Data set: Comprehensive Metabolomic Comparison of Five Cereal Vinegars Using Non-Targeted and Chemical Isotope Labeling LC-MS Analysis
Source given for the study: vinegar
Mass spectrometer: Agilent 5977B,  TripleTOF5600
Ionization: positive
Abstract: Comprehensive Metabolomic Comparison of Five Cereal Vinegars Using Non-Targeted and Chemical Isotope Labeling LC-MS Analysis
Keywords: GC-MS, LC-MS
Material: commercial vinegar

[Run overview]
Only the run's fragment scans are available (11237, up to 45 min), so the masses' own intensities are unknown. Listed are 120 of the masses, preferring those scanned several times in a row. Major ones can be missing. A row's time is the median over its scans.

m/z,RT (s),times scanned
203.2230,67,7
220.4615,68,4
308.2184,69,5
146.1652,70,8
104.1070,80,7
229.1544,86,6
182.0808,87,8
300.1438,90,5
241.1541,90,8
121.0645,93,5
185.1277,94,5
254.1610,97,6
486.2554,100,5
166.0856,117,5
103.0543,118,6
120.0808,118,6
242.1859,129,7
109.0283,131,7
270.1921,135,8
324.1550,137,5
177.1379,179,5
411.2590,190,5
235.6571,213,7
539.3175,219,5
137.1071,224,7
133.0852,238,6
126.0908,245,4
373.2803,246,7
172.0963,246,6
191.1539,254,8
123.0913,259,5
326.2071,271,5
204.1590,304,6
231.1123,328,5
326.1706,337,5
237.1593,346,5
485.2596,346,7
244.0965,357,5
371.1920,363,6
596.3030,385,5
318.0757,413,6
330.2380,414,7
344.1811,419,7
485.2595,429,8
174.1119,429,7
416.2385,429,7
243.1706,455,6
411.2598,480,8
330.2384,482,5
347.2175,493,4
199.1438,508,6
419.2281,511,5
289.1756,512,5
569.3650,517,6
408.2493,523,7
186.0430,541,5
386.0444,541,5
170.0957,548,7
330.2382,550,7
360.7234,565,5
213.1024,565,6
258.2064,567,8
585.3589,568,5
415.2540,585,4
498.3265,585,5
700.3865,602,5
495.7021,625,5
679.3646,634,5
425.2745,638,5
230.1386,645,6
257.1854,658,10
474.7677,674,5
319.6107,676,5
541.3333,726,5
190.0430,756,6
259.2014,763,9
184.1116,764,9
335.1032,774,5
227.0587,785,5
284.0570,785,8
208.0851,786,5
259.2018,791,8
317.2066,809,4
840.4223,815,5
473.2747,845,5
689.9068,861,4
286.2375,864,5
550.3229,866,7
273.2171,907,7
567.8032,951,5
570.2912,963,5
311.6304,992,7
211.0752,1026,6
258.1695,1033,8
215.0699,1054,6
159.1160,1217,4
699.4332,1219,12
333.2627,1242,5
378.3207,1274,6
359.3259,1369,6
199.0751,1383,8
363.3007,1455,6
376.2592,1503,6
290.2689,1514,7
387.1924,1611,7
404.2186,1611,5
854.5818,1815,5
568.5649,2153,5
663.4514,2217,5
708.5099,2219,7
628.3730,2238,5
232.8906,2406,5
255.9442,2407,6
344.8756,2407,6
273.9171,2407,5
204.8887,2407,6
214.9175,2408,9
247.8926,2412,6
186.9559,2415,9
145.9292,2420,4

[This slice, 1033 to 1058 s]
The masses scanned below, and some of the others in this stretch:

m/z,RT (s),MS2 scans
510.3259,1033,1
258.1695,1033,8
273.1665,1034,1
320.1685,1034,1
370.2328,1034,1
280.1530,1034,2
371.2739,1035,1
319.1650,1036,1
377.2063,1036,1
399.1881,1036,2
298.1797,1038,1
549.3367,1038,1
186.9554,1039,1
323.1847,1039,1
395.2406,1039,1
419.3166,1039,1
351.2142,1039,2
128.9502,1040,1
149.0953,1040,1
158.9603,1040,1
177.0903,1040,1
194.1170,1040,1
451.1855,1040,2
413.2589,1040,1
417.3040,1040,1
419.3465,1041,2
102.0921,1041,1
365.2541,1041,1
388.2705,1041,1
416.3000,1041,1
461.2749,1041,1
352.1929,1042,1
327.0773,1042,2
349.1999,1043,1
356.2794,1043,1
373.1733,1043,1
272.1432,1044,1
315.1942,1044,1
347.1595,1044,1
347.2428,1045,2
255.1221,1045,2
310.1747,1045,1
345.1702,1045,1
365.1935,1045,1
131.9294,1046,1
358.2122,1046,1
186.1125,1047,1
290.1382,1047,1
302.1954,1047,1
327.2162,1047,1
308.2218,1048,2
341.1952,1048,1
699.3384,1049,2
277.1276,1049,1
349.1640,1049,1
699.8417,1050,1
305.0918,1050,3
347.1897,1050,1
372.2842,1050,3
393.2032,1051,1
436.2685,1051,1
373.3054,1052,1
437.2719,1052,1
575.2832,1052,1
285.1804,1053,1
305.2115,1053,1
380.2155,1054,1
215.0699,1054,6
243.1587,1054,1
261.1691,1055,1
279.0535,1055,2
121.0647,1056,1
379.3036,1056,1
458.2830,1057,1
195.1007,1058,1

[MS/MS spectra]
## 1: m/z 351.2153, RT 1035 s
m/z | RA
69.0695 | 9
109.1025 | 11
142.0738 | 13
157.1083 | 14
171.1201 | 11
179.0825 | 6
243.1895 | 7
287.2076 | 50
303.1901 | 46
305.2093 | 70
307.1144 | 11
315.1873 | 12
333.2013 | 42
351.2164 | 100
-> Ion C20H31O5+, likely [M+H]+ of C20H30O5; structure open.

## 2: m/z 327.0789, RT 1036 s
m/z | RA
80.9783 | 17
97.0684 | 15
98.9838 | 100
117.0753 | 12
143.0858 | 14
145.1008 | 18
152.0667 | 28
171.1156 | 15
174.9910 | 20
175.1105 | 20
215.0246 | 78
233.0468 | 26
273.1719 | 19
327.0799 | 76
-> Small ions: 145.1008 C11H13+, 143.0858 C11H11+.

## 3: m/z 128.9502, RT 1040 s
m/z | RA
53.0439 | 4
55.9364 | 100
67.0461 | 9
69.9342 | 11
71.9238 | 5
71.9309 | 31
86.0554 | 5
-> Likely inorganic or metal-containing ion. Estimated probability 0.80.

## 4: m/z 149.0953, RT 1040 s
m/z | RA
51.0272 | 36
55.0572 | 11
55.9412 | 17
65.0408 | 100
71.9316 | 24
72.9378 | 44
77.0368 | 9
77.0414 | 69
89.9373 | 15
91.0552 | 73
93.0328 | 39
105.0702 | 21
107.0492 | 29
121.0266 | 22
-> Ion C10H13O+, likely [M+H]+ of C10H12O; structure open. Some main peaks are unassigned, so the spectrum may be mixed.

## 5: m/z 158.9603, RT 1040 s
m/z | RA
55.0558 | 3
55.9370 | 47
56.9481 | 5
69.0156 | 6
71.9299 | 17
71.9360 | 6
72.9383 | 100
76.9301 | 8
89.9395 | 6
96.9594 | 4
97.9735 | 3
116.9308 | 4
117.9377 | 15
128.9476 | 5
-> Likely inorganic or metal-containing ion. Estimated probability 0.80.

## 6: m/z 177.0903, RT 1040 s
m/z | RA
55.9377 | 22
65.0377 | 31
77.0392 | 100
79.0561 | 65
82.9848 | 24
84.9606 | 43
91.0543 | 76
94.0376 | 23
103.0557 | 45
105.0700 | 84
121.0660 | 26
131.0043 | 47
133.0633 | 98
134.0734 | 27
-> Best ion formula, uncertain: C11H13O2+. The call may need more than this one scan.

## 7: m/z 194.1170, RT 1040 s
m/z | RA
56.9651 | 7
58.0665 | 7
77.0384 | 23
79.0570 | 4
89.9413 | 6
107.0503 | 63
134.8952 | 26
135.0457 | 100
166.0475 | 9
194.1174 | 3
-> Best ion formula, uncertain: C11H16NO2+. Another ion of the same compound would help confirm this. Some main peaks are unassigned, so the spectrum may be mixed.

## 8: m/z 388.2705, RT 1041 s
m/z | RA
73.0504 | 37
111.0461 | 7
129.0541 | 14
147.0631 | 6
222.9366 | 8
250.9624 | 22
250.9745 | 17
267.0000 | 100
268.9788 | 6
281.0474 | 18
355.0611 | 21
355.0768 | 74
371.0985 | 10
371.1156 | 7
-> Likely siloxane background ion. Estimated probability 0.95.

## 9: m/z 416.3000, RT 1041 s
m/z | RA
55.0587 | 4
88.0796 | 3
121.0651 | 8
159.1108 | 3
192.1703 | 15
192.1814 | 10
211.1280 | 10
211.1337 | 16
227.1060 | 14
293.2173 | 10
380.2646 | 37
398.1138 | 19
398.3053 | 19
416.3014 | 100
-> Best ion formula, uncertain: C22H42NO6+. Another ion of the same compound would help confirm this.

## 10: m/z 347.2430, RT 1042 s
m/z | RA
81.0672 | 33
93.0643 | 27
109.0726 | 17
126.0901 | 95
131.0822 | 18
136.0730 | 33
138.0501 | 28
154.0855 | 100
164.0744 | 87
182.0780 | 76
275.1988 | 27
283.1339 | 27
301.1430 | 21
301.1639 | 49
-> Best ion formula, uncertain: C19H31N4O2+.

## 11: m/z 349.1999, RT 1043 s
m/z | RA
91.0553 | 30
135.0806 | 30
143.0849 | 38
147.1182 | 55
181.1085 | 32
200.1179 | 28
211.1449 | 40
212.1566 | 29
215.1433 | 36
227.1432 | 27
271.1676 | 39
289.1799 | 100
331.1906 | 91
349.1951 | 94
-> Losses from the precursor: H2O to 331.1906, C2H4O2 to 289.1799. Small ions: 91.0553 C7H7+. Possible markers: 91.0553 (benzyl or tropylium).

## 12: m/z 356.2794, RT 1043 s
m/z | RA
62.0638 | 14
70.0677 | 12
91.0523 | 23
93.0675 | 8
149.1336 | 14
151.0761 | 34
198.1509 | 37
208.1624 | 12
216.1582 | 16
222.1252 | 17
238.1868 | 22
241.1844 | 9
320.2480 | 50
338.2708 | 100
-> Best ion formula, uncertain: C20H38NO4+. Some main peaks are unassigned, so the spectrum may be mixed.

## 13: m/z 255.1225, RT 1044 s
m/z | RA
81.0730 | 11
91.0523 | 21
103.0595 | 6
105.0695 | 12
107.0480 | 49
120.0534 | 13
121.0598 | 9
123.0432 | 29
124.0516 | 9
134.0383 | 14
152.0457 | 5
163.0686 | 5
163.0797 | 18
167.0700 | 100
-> Ion C13H19O5+, likely [M+H]+ of C13H18O5; structure open. Estimated probability 0.87.
Structure candidates for C13H18O5 [M+H]+, most likely first:
- CCOC(=O)CCc1cc(OC)c(O)c(OC)c1 (0.38)
- (4-hydroxy-3,5-dimethoxyphenyl)methyl 2-methylpropanoate, COc1cc(COC(=O)C(C)C)cc(OC)c1O (0.13)
- other (0.49)
Fragment ions:
- 105.0695 C8H9+
- 123.0432 C7H7O2+
- 167.0700 C9H11O3+ (loss of C4H8O2)

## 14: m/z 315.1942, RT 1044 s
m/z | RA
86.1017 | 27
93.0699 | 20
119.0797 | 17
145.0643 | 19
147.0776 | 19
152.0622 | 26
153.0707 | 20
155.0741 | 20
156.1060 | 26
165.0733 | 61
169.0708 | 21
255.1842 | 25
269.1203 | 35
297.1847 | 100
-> Ion C20H27O3+, likely [M+H]+ of C20H26O3; structure open. Some main peaks are unassigned, so the spectrum may be mixed.

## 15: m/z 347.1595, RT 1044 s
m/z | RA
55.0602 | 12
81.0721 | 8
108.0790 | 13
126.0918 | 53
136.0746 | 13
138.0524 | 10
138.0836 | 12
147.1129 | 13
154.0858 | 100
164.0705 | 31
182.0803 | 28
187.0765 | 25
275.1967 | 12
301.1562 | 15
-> Ion C18H23N2O5+, likely [M+H]+ of C18H22N2O5; structure open. Estimated probability 0.81.
Fragment ions:
- 126.0918 C7H12NO+
- 147.1129 C6H15N2O2+
- 154.0858 C8H12NO2+
- 164.0705 C9H10NO2+
- 182.0803 C9H12NO3+
- 187.0765 C12H11O2+
- 301.1562 C17H21N2O3+ (loss of CH2O2)

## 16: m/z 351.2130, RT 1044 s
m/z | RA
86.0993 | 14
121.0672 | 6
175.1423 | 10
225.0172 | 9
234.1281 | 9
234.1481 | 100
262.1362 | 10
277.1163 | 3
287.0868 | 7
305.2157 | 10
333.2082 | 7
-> Best ion formula, uncertain: C20H31O5+. A better scan would help confirm this. Estimated probability 0.69.
Fragment ions:
- 333.2082 C20H29O4+ (loss of H2O)

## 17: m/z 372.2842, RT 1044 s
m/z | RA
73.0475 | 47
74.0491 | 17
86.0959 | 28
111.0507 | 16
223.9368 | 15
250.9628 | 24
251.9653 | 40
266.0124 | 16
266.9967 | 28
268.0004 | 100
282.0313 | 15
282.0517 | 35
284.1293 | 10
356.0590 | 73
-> Best ion formula, uncertain: C19H38N3O4+. Some main peaks are unassigned, so the spectrum may be mixed.

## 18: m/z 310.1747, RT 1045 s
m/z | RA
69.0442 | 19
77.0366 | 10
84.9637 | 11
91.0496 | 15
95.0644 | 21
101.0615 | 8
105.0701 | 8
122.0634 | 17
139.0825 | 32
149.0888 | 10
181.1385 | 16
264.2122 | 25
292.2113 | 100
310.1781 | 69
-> Small ions: 105.0701 C8H9+, 69.0442 C3H5N2+.

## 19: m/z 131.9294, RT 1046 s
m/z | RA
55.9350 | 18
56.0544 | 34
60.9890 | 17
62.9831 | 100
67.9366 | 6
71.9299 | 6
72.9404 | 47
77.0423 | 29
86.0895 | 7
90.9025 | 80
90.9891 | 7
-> Likely inorganic or metal-containing ion. Estimated probability 0.80.

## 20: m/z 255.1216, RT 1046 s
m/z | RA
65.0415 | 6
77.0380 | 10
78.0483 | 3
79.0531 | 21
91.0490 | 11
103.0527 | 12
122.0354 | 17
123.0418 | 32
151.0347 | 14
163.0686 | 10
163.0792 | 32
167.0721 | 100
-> Best ion formula, uncertain: C13H19O5+. A better scan would help confirm this. Some main peaks are unassigned, so the spectrum may be mixed.

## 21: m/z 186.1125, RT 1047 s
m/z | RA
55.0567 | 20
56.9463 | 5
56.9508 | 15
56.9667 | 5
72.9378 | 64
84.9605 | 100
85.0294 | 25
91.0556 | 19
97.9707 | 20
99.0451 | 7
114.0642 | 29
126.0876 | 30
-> Best ion formula, uncertain: C9H16NO3+. Some main peaks are unassigned, so the spectrum may be mixed.

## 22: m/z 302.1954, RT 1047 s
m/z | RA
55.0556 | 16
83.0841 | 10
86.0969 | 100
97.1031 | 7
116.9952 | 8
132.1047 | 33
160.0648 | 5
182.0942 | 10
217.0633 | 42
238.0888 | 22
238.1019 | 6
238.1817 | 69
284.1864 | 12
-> Losses from the precursor: H2O to 284.1864, CH2O2 + H2O to 238.1817. Small ions: 86.0969 C5H12N+. Possible markers: 86.0969 (leucine or isoleucine immonium).

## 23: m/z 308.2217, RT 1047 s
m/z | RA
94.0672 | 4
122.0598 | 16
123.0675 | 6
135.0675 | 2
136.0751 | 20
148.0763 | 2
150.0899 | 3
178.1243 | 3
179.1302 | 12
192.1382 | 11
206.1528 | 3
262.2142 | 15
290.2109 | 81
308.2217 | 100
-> Ion C18H30NO3+, likely [M+H]+ of C18H29NO3; structure open. Estimated probability 1.00. Class: Pyridines and derivatives.
Fragment ions:
- 122.0598 C7H8NO+
- 136.0751 C8H10NO+
- 179.1302 C11H17NO+•
- 192.1382 C12H18NO+
- 290.2109 C18H28NO2+ (loss of H2O)
- 308.2217 C18H30NO3+ (precursor)

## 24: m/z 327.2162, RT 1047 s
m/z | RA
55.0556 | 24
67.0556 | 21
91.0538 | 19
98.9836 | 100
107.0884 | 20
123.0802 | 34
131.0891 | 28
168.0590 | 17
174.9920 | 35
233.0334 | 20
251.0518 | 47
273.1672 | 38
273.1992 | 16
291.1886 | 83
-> Best ion formula, uncertain: C18H31O5+. Some main peaks are unassigned, so the spectrum may be mixed.

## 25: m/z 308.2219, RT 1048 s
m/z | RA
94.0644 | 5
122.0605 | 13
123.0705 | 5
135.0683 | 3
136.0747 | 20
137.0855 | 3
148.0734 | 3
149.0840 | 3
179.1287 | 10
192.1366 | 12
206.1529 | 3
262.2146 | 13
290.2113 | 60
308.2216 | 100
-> Best ion formula, uncertain: C18H30NO3+. The call may need more than this one scan. Estimated probability 0.55.
Fragment ions:
- 94.0644 C6H8N+
- 122.0605 C7H8NO+
- 206.1529 C13H20NO+
- 290.2113 C18H28NO2+ (loss of H2O)
- 308.2216 C18H30NO3+ (precursor)

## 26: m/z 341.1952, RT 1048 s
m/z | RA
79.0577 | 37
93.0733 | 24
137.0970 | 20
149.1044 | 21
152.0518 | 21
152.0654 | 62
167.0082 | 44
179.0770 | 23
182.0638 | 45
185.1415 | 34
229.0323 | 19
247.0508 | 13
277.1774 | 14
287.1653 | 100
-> Losses from the precursor: 3 H2O to 287.1653. Small ions: 137.0970 C9H13O+.

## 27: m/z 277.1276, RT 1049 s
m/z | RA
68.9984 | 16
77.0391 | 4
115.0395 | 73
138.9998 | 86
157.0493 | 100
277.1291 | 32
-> [M+H]+ of C12H20O7, probably Triethyl citrate, CCOC(=O)CC(O)(CC(=O)OCC)C(=O)OCC. Estimated probability 0.73. Class: Carboxylic acids and derivatives.
Structure candidates for C12H20O7 [M+H]+, most likely first:
- Triethyl citrate, CCOC(=O)CC(O)(CC(=O)OCC)C(=O)OCC (0.73)
- other (0.27)
Fragment ions:
- 77.0391 C6H5+
- 115.0395 C5H7O3+
- 157.0493 C7H9O4+
- 277.1291 C12H21O7+ (precursor)

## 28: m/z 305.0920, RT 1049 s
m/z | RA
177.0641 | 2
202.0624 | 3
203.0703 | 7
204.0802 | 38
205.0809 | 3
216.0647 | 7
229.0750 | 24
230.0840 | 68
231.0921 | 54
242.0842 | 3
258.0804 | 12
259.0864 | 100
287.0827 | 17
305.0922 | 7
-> Ion C18H13N2O3+, likely [M+H]+ of C18H12N2O3; structure open. Estimated probability 0.97.
Fragment ions:
- 204.0802 C15H10N+
- 216.0647 C12H10NO3+ (loss of C6H3N)
- 229.0750 C16H9N2+ (loss of C2H4O3)
- 230.0840 C16H10N2+•
- 231.0921 C16H11N2+ (loss of C2H2O3)
- 258.0804 C17H10N2O+•
- 259.0864 C17H11N2O+ (loss of CH2O2)
- 287.0827 C18H11N2O2+ (loss of H2O)
- 305.0922 C18H13N2O3+ (precursor)

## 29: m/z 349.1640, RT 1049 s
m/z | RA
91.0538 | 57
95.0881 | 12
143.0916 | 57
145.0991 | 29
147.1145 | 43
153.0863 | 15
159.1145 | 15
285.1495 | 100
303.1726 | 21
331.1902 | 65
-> Best ion formula, uncertain: C19H25O6+. The call may need more than this one scan.

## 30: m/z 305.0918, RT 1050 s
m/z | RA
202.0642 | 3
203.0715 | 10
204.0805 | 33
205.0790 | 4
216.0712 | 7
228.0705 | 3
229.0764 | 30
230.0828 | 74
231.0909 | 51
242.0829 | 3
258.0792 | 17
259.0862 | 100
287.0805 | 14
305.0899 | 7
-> Ion C18H13N2O3+, likely [M+H]+ of C18H12N2O3; structure open. Estimated probability 0.97.
Fragment ions:
- 204.0805 C15H10N+
- 229.0764 C16H9N2+ (loss of C2H4O3)
- 231.0909 C16H11N2+ (loss of C2H2O3)
- 258.0792 C17H10N2O+•
- 259.0862 C17H11N2O+ (loss of CH2O2)
- 287.0805 C18H11N2O2+ (loss of H2O)
- 305.0899 C18H13N2O3+ (precursor)

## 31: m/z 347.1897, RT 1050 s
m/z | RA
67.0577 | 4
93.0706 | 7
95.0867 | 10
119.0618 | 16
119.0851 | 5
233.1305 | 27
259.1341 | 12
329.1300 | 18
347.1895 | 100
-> Small ions: 119.0851 C9H11+, 95.0867 C7H11+, 93.0706 C7H9+.

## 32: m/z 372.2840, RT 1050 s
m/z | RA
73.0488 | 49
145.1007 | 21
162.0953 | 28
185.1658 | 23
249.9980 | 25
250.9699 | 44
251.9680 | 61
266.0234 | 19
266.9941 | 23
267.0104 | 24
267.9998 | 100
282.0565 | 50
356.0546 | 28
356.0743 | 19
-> Best ion formula, uncertain: C19H38N3O4+. Some main peaks are unassigned, so the spectrum may be mixed.

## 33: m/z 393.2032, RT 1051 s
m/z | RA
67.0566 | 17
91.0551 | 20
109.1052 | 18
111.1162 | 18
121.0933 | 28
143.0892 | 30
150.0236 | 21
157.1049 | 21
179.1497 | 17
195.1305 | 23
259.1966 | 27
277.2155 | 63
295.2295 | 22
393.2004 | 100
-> Losses from the precursor: H3PO4 to 295.2295. Small ions: 111.1162 C8H15+, 91.0551 C7H7+. Possible markers: 91.0551 (benzyl or tropylium).

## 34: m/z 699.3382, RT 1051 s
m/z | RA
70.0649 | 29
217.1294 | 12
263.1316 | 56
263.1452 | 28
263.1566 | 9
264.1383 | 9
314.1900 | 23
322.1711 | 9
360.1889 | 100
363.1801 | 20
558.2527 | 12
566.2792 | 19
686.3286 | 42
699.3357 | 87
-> Small ions: 70.0649 C4H8N+. Possible markers: 70.0649 (proline immonium). Candidate ion formulas, none certain: C40H51N4O3S2+ 0.23.

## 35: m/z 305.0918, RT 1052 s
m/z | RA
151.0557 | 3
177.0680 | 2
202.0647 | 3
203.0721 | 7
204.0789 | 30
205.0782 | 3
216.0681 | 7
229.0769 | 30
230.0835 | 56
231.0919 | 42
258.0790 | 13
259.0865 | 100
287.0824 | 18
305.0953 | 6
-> Ion C18H13N2O3+, likely [M+H]+ of C18H12N2O3; structure open. Estimated probability 0.97.
Fragment ions:
- 229.0769 C16H9N2+ (loss of C2H4O3)
- 230.0835 C16H10N2+•
- 231.0919 C16H11N2+ (loss of C2H2O3)
- 258.0790 C17H10N2O+•
- 259.0865 C17H11N2O+ (loss of CH2O2)
- 287.0824 C18H11N2O2+ (loss of H2O)
- 305.0953 C18H13N2O3+ (precursor)

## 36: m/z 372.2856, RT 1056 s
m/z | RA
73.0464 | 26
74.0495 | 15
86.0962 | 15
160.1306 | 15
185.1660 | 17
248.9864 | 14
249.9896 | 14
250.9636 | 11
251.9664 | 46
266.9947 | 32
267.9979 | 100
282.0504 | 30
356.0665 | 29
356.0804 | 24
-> Best ion formula, uncertain: C19H38N3O4+. A better scan would help confirm this. Some main peaks are unassigned, so the spectrum may be mixed.

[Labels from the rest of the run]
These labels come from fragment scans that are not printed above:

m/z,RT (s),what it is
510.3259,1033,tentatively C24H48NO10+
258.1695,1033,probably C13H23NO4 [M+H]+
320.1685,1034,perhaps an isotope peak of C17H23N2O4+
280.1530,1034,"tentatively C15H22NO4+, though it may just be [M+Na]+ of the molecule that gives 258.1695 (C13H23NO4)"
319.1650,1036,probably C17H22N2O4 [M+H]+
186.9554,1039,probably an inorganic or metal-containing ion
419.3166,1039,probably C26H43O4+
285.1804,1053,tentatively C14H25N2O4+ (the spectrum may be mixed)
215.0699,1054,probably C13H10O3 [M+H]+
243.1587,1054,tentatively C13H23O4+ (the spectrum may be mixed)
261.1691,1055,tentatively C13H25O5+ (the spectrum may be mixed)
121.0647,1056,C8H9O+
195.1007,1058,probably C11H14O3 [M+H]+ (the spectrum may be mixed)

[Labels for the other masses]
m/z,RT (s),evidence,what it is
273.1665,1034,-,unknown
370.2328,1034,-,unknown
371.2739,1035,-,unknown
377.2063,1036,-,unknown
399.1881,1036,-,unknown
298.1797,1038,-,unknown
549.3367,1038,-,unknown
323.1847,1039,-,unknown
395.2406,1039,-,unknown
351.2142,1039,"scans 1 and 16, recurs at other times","probably C20H30O5 [M+H]+ (perhaps background, or a peak's tail)"
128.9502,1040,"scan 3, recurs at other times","probably an inorganic or metal-containing ion (perhaps background, or a peak's tail)"
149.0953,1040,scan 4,probably C10H12O [M+H]+ (the spectrum may be mixed)
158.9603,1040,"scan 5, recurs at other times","probably an inorganic or metal-containing ion (perhaps background, or a peak's tail)"
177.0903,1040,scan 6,tentatively C11H13O2+
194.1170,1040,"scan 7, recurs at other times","tentatively C11H16NO2+ (the spectrum may be mixed) (perhaps background, or a peak's tail)"
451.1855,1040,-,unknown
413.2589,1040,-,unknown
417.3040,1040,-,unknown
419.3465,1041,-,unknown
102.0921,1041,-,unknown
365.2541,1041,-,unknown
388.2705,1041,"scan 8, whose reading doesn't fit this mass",unknown
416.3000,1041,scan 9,tentatively C22H42NO6+
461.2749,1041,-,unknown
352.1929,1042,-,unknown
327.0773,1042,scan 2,unknown
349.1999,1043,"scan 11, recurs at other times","unknown (perhaps background, or a peak's tail)"
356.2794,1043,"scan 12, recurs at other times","tentatively C20H38NO4+ (the spectrum may be mixed) (perhaps background, or a peak's tail)"
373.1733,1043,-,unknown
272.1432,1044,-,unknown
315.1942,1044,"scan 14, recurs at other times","probably C20H26O3 [M+H]+ (the spectrum may be mixed) (perhaps background, or a peak's tail)"
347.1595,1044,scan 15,probably C18H22N2O5 [M+H]+
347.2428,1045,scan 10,tentatively C19H31N4O2+
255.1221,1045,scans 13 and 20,probably C13H18O5 [M+H]+
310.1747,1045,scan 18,unknown
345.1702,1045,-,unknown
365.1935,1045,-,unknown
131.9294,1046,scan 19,probably an inorganic or metal-containing ion
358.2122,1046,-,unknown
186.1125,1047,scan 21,tentatively C9H16NO3+ (the spectrum may be mixed)
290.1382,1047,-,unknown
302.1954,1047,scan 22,unknown
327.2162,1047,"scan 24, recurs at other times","tentatively C18H31O5+ (the spectrum may be mixed) (perhaps background, or a peak's tail)"
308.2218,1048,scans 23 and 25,probably C18H29NO3 [M+H]+
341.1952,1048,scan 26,unknown
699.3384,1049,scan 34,unknown
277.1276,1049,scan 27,"likely Triethyl citrate, C12H20O7 [M+H]+, usually a lab contaminant"
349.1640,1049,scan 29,tentatively C19H25O6+
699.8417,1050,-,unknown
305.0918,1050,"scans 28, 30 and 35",probably C18H12N2O3 [M+H]+
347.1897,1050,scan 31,unknown
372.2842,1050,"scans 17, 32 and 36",tentatively C19H38N3O4+ (the spectrum may be mixed)
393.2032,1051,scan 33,unknown
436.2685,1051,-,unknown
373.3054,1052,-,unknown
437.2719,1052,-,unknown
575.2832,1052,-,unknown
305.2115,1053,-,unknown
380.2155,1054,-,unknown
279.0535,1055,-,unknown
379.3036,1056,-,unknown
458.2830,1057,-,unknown